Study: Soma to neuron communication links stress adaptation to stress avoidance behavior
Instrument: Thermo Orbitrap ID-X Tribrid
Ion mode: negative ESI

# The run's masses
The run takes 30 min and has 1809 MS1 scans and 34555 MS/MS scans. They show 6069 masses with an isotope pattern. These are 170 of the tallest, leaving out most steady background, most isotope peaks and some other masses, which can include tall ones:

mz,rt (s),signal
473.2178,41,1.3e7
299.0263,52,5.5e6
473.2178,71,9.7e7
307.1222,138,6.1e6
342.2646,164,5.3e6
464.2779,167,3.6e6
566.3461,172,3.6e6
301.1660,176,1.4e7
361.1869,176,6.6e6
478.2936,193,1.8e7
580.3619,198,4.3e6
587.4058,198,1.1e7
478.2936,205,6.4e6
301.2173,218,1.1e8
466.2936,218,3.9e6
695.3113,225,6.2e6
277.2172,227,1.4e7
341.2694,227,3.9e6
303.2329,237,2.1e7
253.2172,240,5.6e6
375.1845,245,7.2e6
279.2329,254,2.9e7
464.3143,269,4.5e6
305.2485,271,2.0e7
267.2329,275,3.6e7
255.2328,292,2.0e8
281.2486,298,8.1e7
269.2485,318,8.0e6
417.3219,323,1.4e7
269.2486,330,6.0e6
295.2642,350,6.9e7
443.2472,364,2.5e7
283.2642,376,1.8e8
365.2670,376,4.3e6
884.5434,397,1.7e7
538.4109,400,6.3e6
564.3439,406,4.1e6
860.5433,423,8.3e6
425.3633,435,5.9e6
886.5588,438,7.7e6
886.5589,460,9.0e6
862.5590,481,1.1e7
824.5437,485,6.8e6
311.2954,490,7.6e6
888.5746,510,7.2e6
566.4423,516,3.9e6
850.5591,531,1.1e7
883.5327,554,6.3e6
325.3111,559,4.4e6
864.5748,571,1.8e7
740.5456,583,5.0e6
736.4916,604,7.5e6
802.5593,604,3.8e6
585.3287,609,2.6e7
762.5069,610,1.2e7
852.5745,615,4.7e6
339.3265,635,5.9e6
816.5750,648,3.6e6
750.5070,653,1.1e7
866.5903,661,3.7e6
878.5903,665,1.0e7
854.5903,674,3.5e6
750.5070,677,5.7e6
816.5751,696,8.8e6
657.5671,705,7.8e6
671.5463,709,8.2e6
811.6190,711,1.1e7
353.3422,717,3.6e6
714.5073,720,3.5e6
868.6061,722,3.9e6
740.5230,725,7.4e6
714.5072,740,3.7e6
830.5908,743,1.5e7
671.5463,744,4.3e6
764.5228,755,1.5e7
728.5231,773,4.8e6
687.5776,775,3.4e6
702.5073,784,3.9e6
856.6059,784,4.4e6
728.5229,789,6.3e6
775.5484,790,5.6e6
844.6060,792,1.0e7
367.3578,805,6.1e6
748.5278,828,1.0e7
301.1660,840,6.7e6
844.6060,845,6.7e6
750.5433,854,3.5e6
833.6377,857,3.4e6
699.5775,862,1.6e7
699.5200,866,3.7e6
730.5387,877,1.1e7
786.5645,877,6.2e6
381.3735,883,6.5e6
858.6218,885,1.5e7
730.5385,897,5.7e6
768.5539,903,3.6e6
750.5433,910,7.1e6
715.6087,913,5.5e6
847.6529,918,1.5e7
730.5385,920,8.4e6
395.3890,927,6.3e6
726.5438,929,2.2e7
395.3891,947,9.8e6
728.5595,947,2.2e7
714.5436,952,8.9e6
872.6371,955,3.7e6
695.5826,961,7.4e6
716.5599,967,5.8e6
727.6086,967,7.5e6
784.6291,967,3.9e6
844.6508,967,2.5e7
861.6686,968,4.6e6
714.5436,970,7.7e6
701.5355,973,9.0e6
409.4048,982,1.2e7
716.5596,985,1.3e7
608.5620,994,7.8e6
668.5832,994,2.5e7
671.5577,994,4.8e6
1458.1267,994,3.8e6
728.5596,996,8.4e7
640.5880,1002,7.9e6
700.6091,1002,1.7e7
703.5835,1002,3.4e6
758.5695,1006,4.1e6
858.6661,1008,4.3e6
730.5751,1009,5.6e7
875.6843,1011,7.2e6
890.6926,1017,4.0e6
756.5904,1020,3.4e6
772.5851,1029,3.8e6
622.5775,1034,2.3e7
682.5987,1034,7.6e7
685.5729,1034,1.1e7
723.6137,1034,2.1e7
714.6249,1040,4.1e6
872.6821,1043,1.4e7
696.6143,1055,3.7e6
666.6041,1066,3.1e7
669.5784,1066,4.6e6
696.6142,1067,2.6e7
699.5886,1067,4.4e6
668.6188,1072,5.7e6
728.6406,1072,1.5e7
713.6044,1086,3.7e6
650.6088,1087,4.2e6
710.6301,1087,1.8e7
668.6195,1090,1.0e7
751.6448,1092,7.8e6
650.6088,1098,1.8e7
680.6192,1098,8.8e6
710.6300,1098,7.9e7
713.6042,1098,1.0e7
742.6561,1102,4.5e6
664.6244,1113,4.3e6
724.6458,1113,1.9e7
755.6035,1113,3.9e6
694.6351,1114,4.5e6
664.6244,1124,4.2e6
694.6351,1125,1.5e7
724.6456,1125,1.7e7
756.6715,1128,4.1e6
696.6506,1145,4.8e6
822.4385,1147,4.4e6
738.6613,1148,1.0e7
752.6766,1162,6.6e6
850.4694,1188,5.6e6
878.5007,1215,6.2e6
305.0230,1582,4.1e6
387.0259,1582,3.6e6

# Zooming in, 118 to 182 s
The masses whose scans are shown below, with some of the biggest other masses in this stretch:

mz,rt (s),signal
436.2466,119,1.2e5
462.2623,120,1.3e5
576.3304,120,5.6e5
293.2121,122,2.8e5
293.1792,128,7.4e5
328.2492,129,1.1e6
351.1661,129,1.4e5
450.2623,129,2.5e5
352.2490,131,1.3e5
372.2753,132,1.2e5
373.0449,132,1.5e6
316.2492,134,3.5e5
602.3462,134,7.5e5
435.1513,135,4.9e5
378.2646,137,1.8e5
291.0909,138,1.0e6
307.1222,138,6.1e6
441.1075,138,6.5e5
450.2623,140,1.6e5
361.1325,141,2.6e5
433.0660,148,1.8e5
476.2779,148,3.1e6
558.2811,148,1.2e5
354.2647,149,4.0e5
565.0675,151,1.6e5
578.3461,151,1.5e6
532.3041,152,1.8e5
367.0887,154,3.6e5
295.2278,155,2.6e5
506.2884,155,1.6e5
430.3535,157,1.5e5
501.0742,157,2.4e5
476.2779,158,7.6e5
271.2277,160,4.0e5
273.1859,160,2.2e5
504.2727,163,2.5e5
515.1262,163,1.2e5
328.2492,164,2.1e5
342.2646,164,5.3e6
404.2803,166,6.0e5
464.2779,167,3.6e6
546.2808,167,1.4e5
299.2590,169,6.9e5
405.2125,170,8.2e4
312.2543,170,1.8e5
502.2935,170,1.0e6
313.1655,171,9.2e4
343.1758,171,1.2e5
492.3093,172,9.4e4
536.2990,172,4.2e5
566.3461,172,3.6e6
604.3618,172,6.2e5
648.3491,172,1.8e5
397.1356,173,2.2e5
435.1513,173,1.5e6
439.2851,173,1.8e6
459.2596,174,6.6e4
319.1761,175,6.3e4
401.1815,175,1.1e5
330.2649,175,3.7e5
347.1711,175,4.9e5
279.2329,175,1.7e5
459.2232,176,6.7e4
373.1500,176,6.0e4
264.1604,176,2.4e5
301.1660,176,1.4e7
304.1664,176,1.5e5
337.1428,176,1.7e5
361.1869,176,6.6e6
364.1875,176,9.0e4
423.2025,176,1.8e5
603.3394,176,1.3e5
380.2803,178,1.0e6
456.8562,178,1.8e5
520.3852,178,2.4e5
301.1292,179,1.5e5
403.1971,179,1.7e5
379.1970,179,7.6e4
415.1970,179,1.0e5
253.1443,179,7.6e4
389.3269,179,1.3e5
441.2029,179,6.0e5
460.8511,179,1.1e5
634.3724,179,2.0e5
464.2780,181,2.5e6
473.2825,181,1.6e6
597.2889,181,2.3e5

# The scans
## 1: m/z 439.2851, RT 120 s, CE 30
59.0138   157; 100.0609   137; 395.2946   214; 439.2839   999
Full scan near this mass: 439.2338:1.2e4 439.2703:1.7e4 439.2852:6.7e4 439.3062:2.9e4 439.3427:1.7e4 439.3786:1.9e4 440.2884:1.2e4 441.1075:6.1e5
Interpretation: Best ion formula, uncertain: C28H39O4-. A better scan would help confirm this. The spectrum may be mixed.
Peaks:
- 59.0138: C2H3O2-
- 395.2946: C27H39O2- (CO2 lost)
- 439.2839: C28H39O4- precursor
Chance of each structure for C28H40O4 [M-H]-:
- CC(=CCCC1(C)CCc2cc(O)cc(C)c2O1)CCC=C(C)CC(C)C=C(C)C(=O)O 13%
- 13'-carboxy-gamma-tocotrienol, CC(=CCCC(C)=CCCC1(C)CCc2cc(O)c(C)c(C)c2O1)CCC=C(C)C(=O)O 5%
- something else 82%

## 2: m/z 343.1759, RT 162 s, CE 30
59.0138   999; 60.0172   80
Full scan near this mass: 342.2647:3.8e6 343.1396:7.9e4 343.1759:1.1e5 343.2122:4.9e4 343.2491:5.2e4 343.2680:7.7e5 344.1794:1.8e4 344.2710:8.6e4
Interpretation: Composition C17H27O7-; not identified further.
Peaks:
- 59.0138: C2H3O2-

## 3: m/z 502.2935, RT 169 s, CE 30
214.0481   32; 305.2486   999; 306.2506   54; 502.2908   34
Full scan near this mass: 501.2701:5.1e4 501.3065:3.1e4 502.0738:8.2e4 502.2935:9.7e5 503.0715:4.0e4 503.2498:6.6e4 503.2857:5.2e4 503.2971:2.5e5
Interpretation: Fragments are those of a lysophosphatidylethanolamine. Mass fits LPE 20:3, C25H46NO7P, as [M-H]-. The chain is known only by its carbons and double bonds.
Peaks:
- 305.2486: C20H33O2- (C5H12NO5P lost)
- 502.2908: C25H45NO7P- precursor

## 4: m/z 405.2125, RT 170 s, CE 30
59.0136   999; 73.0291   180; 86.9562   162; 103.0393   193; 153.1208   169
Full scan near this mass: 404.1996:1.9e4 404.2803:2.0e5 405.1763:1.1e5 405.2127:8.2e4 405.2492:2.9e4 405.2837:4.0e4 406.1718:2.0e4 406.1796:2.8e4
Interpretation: Composition C19H33O9-; not identified further.
Peaks:
- 59.0136: C2H3O2-
- 73.0291: C3H5O2-
- 103.0393: C4H7O3-

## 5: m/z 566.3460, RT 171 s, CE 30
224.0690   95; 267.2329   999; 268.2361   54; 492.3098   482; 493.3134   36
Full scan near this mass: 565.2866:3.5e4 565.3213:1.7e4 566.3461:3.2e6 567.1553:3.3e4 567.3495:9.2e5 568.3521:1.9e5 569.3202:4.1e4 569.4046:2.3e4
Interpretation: Composition C27H53NO9P-; not identified further. Likely class: Glycerophospholipids.
Peaks:
- 224.0690: C7H15NO5P-
- 267.2329: C17H31O2-
- 492.3098: C24H47NO7P- (C3H6O2 lost)

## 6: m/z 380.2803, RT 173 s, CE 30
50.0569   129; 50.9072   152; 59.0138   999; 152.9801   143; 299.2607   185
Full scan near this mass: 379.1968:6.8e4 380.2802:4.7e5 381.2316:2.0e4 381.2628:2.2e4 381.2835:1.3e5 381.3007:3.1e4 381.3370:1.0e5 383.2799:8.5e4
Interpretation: Composition C22H38NO4-; not identified further.
Peaks:
- 59.0138: C2H3O2-

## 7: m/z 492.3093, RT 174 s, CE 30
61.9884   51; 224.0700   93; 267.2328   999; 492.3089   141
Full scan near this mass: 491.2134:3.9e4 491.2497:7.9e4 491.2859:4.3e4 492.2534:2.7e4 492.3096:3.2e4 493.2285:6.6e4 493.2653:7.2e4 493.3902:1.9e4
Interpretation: Appears at about the same time as scan 5, whose fragments include this mass, so it may be a piece broken off in the ion source. Without that clue: Best ion formula, uncertain: C24H47NO7P-. A better scan would help confirm this. The spectrum may be mixed.
Peaks:
- 224.0700: C7H15NO5P-
- 267.2328: C17H31O2-
- 492.3089: C24H47NO7P- precursor
Chance of each structure for C24H48NO7P [M-H]-:
- CCCCCCCC=CCCCCCCCC(=O)OCC(O)COP(=O)(O)OCCN(C)C (in silico) 6%
- CCCCCCC1CC1CCCCCCCC(=O)OCC(O)COP(=O)(O)OCCN(C)C (in silico) 3%
- something else 91%

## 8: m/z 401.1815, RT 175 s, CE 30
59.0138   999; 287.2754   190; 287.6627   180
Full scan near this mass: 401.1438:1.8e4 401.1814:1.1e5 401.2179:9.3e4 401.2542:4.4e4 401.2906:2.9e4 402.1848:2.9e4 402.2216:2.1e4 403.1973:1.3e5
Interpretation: Best ion formula, uncertain: C19H29O9-. A better scan would help confirm this. The spectrum may be mixed.
Peaks:
- 59.0138: C2H3O2-

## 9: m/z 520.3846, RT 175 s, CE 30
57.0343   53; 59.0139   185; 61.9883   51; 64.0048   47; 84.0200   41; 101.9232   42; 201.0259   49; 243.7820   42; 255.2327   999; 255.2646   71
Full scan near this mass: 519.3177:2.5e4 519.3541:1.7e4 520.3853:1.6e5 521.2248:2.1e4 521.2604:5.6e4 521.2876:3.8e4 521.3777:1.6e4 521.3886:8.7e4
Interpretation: Candidate ion formulas, none certain: C27H54NO8-, score 0.83. If right, neutral C25H51NO6, [M+CH3COO]-. Under C27H54NO8-: assigned product ions: 255.2327 C16H31O2-, 59.0139 C2H3O2-, 57.0343 C3H5O-.

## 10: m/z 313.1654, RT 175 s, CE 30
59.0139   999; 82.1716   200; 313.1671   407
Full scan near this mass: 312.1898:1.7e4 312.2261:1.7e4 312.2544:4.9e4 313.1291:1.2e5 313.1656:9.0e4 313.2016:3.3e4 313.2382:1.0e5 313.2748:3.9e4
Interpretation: Composition C16H25O6-; not identified further. A better scan would help confirm this. The spectrum may be mixed.
Peaks:
- 59.0139: C2H3O2-
- 313.1671: C16H25O6- precursor

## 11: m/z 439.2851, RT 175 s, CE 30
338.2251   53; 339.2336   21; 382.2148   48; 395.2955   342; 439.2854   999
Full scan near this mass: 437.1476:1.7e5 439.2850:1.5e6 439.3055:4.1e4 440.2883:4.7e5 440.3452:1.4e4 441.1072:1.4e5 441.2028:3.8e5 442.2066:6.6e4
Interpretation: C28H39O4-; most likely C28H40O4 as [M-H]-. No structure assigned.
Peaks:
- 338.2251: C23H30O2-•
- 339.2336: C23H31O2- (C5H8O2 lost)
- 382.2148: C24H30O4-•
- 395.2955: C27H39O2- (CO2 lost)
- 439.2854: C28H39O4- precursor

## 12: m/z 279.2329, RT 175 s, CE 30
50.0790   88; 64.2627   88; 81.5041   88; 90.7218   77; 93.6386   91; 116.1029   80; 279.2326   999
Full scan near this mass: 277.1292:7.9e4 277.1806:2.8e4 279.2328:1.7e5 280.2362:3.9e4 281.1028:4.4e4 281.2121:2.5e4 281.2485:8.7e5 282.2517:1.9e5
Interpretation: Best ion formula, uncertain: C18H31O2-. May be an in-source fragment.

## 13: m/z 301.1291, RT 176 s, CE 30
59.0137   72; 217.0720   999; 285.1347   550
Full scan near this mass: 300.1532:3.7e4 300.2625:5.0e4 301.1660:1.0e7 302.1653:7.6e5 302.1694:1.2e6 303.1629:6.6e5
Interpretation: Best ion formula, uncertain: C14H21O7-. A better scan would help confirm this. The spectrum may be mixed.
Peaks:
- 59.0137: C2H3O2-
- 217.0720: C9H13O6- (C5H8O lost)

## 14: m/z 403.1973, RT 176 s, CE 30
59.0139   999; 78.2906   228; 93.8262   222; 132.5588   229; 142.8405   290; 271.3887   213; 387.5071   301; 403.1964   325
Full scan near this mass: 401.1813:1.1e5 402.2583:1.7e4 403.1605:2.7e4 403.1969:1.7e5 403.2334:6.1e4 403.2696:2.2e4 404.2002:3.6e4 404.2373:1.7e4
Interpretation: Composition C19H31O9-; not identified further. A better scan would help confirm this. Some main peaks are unassigned, so the spectrum may be mixed.

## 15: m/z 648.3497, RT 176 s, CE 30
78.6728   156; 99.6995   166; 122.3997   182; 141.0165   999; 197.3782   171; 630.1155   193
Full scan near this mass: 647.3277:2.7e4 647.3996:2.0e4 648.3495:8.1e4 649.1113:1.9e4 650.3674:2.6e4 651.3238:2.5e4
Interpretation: Best ion formula, uncertain: C29H56NNaO11P-. Another ion of the same compound would help confirm this.
Peaks:
- 141.0165: C4H6NaO4-

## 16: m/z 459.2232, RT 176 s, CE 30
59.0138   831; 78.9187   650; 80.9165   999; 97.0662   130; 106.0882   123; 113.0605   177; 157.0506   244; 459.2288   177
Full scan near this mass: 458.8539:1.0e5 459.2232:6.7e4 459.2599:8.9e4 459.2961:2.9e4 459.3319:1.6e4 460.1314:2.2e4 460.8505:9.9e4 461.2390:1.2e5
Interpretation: Best ion formula, uncertain: C22H35O10-. Another ion of the same compound would help confirm this. Some main peaks are unassigned, so the spectrum may be mixed. The spectrum may be mixed.

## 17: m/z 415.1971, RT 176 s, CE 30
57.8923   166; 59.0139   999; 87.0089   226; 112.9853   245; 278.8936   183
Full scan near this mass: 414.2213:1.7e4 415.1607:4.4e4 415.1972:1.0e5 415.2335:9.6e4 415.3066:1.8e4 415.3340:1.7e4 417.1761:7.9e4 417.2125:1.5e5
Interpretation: Best ion formula, uncertain: C20H31O9-. A better scan would help confirm this. The spectrum may be mixed.
Peaks:
- 59.0139: C2H3O2-
- 87.0089: C3H3O3-

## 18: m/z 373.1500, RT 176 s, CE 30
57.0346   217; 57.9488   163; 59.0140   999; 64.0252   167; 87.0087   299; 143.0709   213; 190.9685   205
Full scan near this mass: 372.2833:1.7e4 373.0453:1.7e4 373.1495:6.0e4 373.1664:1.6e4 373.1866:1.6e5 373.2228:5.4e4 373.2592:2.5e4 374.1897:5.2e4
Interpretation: Composition C17H25O9-; not identified further.
Peaks:
- 57.0346: C3H5O-
- 59.0140: C2H3O2-
- 87.0087: C3H3O3-
- 143.0709: C7H11O3-

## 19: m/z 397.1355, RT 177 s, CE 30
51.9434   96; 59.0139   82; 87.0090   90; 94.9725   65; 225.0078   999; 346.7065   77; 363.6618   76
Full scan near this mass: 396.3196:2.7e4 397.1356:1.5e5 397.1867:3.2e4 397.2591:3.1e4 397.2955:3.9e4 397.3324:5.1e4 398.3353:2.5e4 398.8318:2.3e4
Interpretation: Candidate ion formulas, none certain: C19H26ClN2O3S-, score 0.13. The spectrum may be mixed.

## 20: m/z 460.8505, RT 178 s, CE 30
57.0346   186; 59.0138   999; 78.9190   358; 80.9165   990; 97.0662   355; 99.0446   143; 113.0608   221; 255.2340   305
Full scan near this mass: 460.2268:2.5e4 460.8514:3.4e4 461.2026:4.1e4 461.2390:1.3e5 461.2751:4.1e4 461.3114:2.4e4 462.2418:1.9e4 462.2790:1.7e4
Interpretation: Unassigned. The spectrum may be mixed.

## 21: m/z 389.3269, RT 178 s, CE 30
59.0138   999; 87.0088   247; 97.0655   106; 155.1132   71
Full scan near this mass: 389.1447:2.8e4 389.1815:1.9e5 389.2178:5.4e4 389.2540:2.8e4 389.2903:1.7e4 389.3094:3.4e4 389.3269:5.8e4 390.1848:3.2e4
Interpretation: Composition C22H45O5-; not identified further. A better scan would help confirm this. The spectrum may be mixed.
Peaks:
- 59.0138: C2H3O2-
- 87.0088: C3H3O3-
- 97.0655: C6H9O-

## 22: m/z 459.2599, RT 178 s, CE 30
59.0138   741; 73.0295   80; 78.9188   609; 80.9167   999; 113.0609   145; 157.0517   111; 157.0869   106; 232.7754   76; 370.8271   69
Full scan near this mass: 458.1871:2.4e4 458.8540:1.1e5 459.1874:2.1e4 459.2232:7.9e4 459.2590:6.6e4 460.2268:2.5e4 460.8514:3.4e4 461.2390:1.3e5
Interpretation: Best ion formula, uncertain: C23H39O9-. Another ion of the same compound would help confirm this. Some main peaks are unassigned, so the spectrum may be mixed. The spectrum may be mixed.

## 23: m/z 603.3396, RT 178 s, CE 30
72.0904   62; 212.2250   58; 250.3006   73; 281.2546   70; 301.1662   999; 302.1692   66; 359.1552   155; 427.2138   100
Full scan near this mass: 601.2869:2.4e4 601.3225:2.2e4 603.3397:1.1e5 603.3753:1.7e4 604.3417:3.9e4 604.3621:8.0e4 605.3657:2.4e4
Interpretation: Best ion formula, uncertain: C30H51O12-. A better scan would help confirm this.
Peaks:
- 301.1662: C15H25O6-
- 359.1552: C13H27O11-

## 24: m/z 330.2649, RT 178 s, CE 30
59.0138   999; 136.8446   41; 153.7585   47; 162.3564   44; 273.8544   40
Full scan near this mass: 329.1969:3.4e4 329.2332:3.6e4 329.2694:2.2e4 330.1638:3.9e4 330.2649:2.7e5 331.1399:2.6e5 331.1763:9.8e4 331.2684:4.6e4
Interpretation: Composition C18H36NO4-; not identified further.
Peaks:
- 59.0138: C2H3O2-

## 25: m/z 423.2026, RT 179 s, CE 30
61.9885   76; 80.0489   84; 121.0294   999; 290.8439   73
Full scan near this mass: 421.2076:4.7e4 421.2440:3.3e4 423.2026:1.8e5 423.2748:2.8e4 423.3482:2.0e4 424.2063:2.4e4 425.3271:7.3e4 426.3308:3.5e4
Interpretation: Best ion formula, uncertain: C22H31O8-. A better scan would help confirm this.
Peaks:
- 121.0294: C7H5O2-

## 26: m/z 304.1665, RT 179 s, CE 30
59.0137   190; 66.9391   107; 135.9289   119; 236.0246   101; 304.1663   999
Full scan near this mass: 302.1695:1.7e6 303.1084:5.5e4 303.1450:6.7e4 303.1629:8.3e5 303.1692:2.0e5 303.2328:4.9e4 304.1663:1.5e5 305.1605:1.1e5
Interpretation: Best ion formula, uncertain: C16H22N3O3-. Another ion of the same compound would help confirm this.

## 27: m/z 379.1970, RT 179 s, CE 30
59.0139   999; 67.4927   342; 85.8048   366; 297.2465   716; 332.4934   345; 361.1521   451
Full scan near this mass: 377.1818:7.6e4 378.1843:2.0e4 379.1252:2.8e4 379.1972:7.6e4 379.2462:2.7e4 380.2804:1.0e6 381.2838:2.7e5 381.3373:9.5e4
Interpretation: Best ion formula, uncertain: C17H31O9-. A better scan would help confirm this. Some main peaks are unassigned, so the spectrum may be mixed.

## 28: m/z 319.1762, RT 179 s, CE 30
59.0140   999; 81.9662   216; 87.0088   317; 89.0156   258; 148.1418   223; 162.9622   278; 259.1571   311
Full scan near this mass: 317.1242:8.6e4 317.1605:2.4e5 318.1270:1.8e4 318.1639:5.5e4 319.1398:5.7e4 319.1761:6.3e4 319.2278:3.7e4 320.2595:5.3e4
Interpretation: Composition C15H27O7-; not identified further. A better scan would help confirm this. The spectrum may be mixed.
Peaks:
- 59.0140: C2H3O2-
- 87.0088: C3H3O3-

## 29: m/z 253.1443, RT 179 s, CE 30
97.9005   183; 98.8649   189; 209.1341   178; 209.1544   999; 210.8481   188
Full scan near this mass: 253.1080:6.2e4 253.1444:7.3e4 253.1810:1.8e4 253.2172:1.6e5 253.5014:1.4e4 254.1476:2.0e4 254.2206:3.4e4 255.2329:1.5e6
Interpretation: C14H21O4-; most likely C14H22O4 as [M-H]-. No structure assigned. The spectrum may be mixed.
Peaks:
- 209.1544: C13H21O2- (CO2 lost)
Chance of each structure for C14H22O4 [M-H]-:
- C=C1C(=O)OC(CCCCCCCC)C1C(=O)O 26%
- 4-methyl-2-octyl-5-oxo-2H-furan-3-carboxylic acid, CCCCCCCCC1OC(=O)C(C)=C1C(=O)O 5%
- something else 69%

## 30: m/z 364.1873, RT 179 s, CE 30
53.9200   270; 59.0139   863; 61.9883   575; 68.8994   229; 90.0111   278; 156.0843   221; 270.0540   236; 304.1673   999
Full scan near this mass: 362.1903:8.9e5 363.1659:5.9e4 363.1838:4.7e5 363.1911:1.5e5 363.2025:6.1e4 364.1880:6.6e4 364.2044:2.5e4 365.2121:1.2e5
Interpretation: Composition C18H26N3O5-; not identified further.
Peaks:
- 59.0139: C2H3O2-
- 304.1673: C16H22N3O3- (C2H4O2 lost)

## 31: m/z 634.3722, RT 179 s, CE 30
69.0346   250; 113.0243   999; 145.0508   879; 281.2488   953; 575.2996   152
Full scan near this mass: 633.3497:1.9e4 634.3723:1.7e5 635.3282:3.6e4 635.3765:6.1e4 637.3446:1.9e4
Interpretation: Best ion formula, uncertain: C31H57NO10P-.
Peaks:
- 69.0346: C4H5O-
- 113.0243: C5H5O3-
- 145.0508: C6H9O4-
- 281.2488: C18H33O2-
- 575.2996: C28H48O10P- (C3H9N lost)

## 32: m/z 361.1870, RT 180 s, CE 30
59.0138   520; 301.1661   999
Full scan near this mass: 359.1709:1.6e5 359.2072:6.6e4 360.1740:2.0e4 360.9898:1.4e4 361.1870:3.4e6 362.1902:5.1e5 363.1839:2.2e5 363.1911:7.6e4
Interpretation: Composition C17H29O8-; not identified further. A better scan would help confirm this.
Peaks:
- 59.0138: C2H3O2-
- 301.1661: C15H25O6- (C2H4O2 lost)

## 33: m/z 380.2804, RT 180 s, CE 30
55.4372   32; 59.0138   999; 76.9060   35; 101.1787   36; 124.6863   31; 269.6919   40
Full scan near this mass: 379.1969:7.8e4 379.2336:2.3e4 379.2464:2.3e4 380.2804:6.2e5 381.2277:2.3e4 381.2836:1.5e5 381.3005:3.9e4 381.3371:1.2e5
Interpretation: Best ion formula, uncertain: C22H38NO4-.
Peaks:
- 59.0138: C2H3O2-

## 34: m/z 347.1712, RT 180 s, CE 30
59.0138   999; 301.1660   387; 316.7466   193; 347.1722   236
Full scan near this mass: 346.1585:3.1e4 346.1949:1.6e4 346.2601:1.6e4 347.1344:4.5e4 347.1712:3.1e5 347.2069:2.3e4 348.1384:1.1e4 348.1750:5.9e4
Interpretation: Elutes with scan 32, and the two masses fit one molecule, C15H26O6, as [M+CH3COO]- there and [M+HCOO]- here. That would make the ion C16H27O8-.
Peaks:
- 59.0138: C2H3O2-
- 301.1660: C15H25O6- (CH2O2 lost)
- 347.1722: C16H27O8- precursor

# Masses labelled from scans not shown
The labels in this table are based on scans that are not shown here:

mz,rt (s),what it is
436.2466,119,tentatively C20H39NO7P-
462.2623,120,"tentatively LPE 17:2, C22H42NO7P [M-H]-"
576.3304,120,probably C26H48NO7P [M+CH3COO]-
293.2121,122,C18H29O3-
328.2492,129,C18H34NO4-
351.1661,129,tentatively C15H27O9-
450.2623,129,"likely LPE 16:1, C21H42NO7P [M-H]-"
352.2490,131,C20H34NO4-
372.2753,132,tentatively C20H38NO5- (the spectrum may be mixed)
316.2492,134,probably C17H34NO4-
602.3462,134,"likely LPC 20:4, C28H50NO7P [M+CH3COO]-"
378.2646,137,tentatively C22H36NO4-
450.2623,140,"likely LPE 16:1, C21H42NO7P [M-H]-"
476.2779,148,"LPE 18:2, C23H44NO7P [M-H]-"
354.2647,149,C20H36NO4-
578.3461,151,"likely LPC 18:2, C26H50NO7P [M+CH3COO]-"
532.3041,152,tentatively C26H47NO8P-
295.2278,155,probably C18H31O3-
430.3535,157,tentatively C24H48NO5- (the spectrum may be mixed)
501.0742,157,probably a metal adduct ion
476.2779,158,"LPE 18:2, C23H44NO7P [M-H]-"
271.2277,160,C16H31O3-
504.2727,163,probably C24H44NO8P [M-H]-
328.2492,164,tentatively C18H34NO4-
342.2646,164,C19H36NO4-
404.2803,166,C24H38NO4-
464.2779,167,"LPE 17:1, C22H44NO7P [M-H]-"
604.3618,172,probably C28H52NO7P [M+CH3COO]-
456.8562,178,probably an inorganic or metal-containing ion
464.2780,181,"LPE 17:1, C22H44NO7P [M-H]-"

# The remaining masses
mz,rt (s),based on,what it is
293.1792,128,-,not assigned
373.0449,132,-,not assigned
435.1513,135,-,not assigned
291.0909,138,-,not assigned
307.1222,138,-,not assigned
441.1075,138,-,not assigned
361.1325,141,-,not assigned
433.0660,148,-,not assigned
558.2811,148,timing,probably [M-H+CH3COONa]- of the molecule that gives 476.2779 (LPE 18:2)
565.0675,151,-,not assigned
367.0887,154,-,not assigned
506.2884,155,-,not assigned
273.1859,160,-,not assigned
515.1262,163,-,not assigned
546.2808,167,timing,probably [M-H+CH3COONa]- of the molecule that gives 464.2779 (LPE 17:1)
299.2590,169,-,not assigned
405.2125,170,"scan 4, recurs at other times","C19H33O9- (perhaps background, or a peak's tail)"
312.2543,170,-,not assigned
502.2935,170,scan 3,"LPE 20:3, C25H46NO7P [M-H]-"
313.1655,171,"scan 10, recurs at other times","probably C16H25O6- (the spectrum may be mixed) (perhaps background, or a peak's tail)"
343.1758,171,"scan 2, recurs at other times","C17H27O7- (perhaps background, or a peak's tail)"
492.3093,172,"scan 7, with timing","C24H47NO7P-, probably an in-source fragment of the molecule that gives 566.3461 (C27H53NO9P-)"
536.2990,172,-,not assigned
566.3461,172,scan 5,C27H53NO9P-
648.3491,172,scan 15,tentatively C29H56NNaO11P-
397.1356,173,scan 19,not assigned
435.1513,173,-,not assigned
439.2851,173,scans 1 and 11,probably C28H40O4 [M-H]-
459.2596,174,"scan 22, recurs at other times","tentatively C23H39O9- (the spectrum may be mixed) (perhaps background, or a peak's tail)"
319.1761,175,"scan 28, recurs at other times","probably C15H27O7- (the spectrum may be mixed) (perhaps background, or a peak's tail)"
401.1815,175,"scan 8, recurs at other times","tentatively C19H29O9- (the spectrum may be mixed) (perhaps background, or a peak's tail)"
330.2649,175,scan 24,C18H36NO4-
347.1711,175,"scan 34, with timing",probably [M+HCOO]- of the molecule that gives 361.1869 (C15H26O6)
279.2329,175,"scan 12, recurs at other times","tentatively C18H31O2- (perhaps background, or a peak's tail)"
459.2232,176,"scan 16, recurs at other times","tentatively C22H35O10- (the spectrum may be mixed) (perhaps background, or a peak's tail)"
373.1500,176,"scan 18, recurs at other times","C17H25O9- (perhaps background, or a peak's tail)"
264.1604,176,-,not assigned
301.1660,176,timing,probably [M-H]- of the molecule that gives 361.1869 (C15H26O6)
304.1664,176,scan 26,tentatively C16H22N3O3-
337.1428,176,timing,probably [M+Cl]- of the molecule that gives 361.1869 (C15H26O6)
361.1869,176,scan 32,"probably C17H29O8-, which with 301.1660, 347.1711 and 337.1428 fits [M+CH3COO]- of C15H26O6"
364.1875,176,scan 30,C18H26N3O5-
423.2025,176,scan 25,tentatively C22H31O8-
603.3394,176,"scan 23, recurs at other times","tentatively C30H51O12- (perhaps background, or a peak's tail)"
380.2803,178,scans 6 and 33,C22H38NO4-
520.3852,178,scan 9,not assigned
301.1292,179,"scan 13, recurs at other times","tentatively C14H21O7- (the spectrum may be mixed) (perhaps background, or a peak's tail)"
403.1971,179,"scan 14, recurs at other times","probably C19H31O9- (the spectrum may be mixed) (perhaps background, or a peak's tail)"
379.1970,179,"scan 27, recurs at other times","tentatively C17H31O9- (the spectrum may be mixed) (perhaps background, or a peak's tail)"
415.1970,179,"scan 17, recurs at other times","tentatively C20H31O9- (the spectrum may be mixed) (perhaps background, or a peak's tail)"
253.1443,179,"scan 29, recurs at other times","probably C14H22O4 [M-H]- (the spectrum may be mixed) (perhaps background, or a peak's tail)"
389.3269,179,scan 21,probably C22H45O5- (the spectrum may be mixed)
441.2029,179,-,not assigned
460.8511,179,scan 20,not assigned
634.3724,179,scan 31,tentatively C31H57NO10P-
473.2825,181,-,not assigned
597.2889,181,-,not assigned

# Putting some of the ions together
- At 148 s, 2 masses probably come from one molecule, LPE 18:2 (C23H44NO7P): 476.2779 [M-H]- and 558.2811 [M-H+CH3COONa]-.
- At 167 s, 2 masses probably come from one molecule, LPE 17:1 (C22H44NO7P): 464.2779 [M-H]- and 546.2808 [M-H+CH3COONa]-.
- At 176 s, 4 masses probably come from one molecule, C15H26O6: 361.1869 [M+CH3COO]-, 301.1660 [M-H]-, 347.1711 [M+HCOO]- and 337.1428 [M+Cl]-.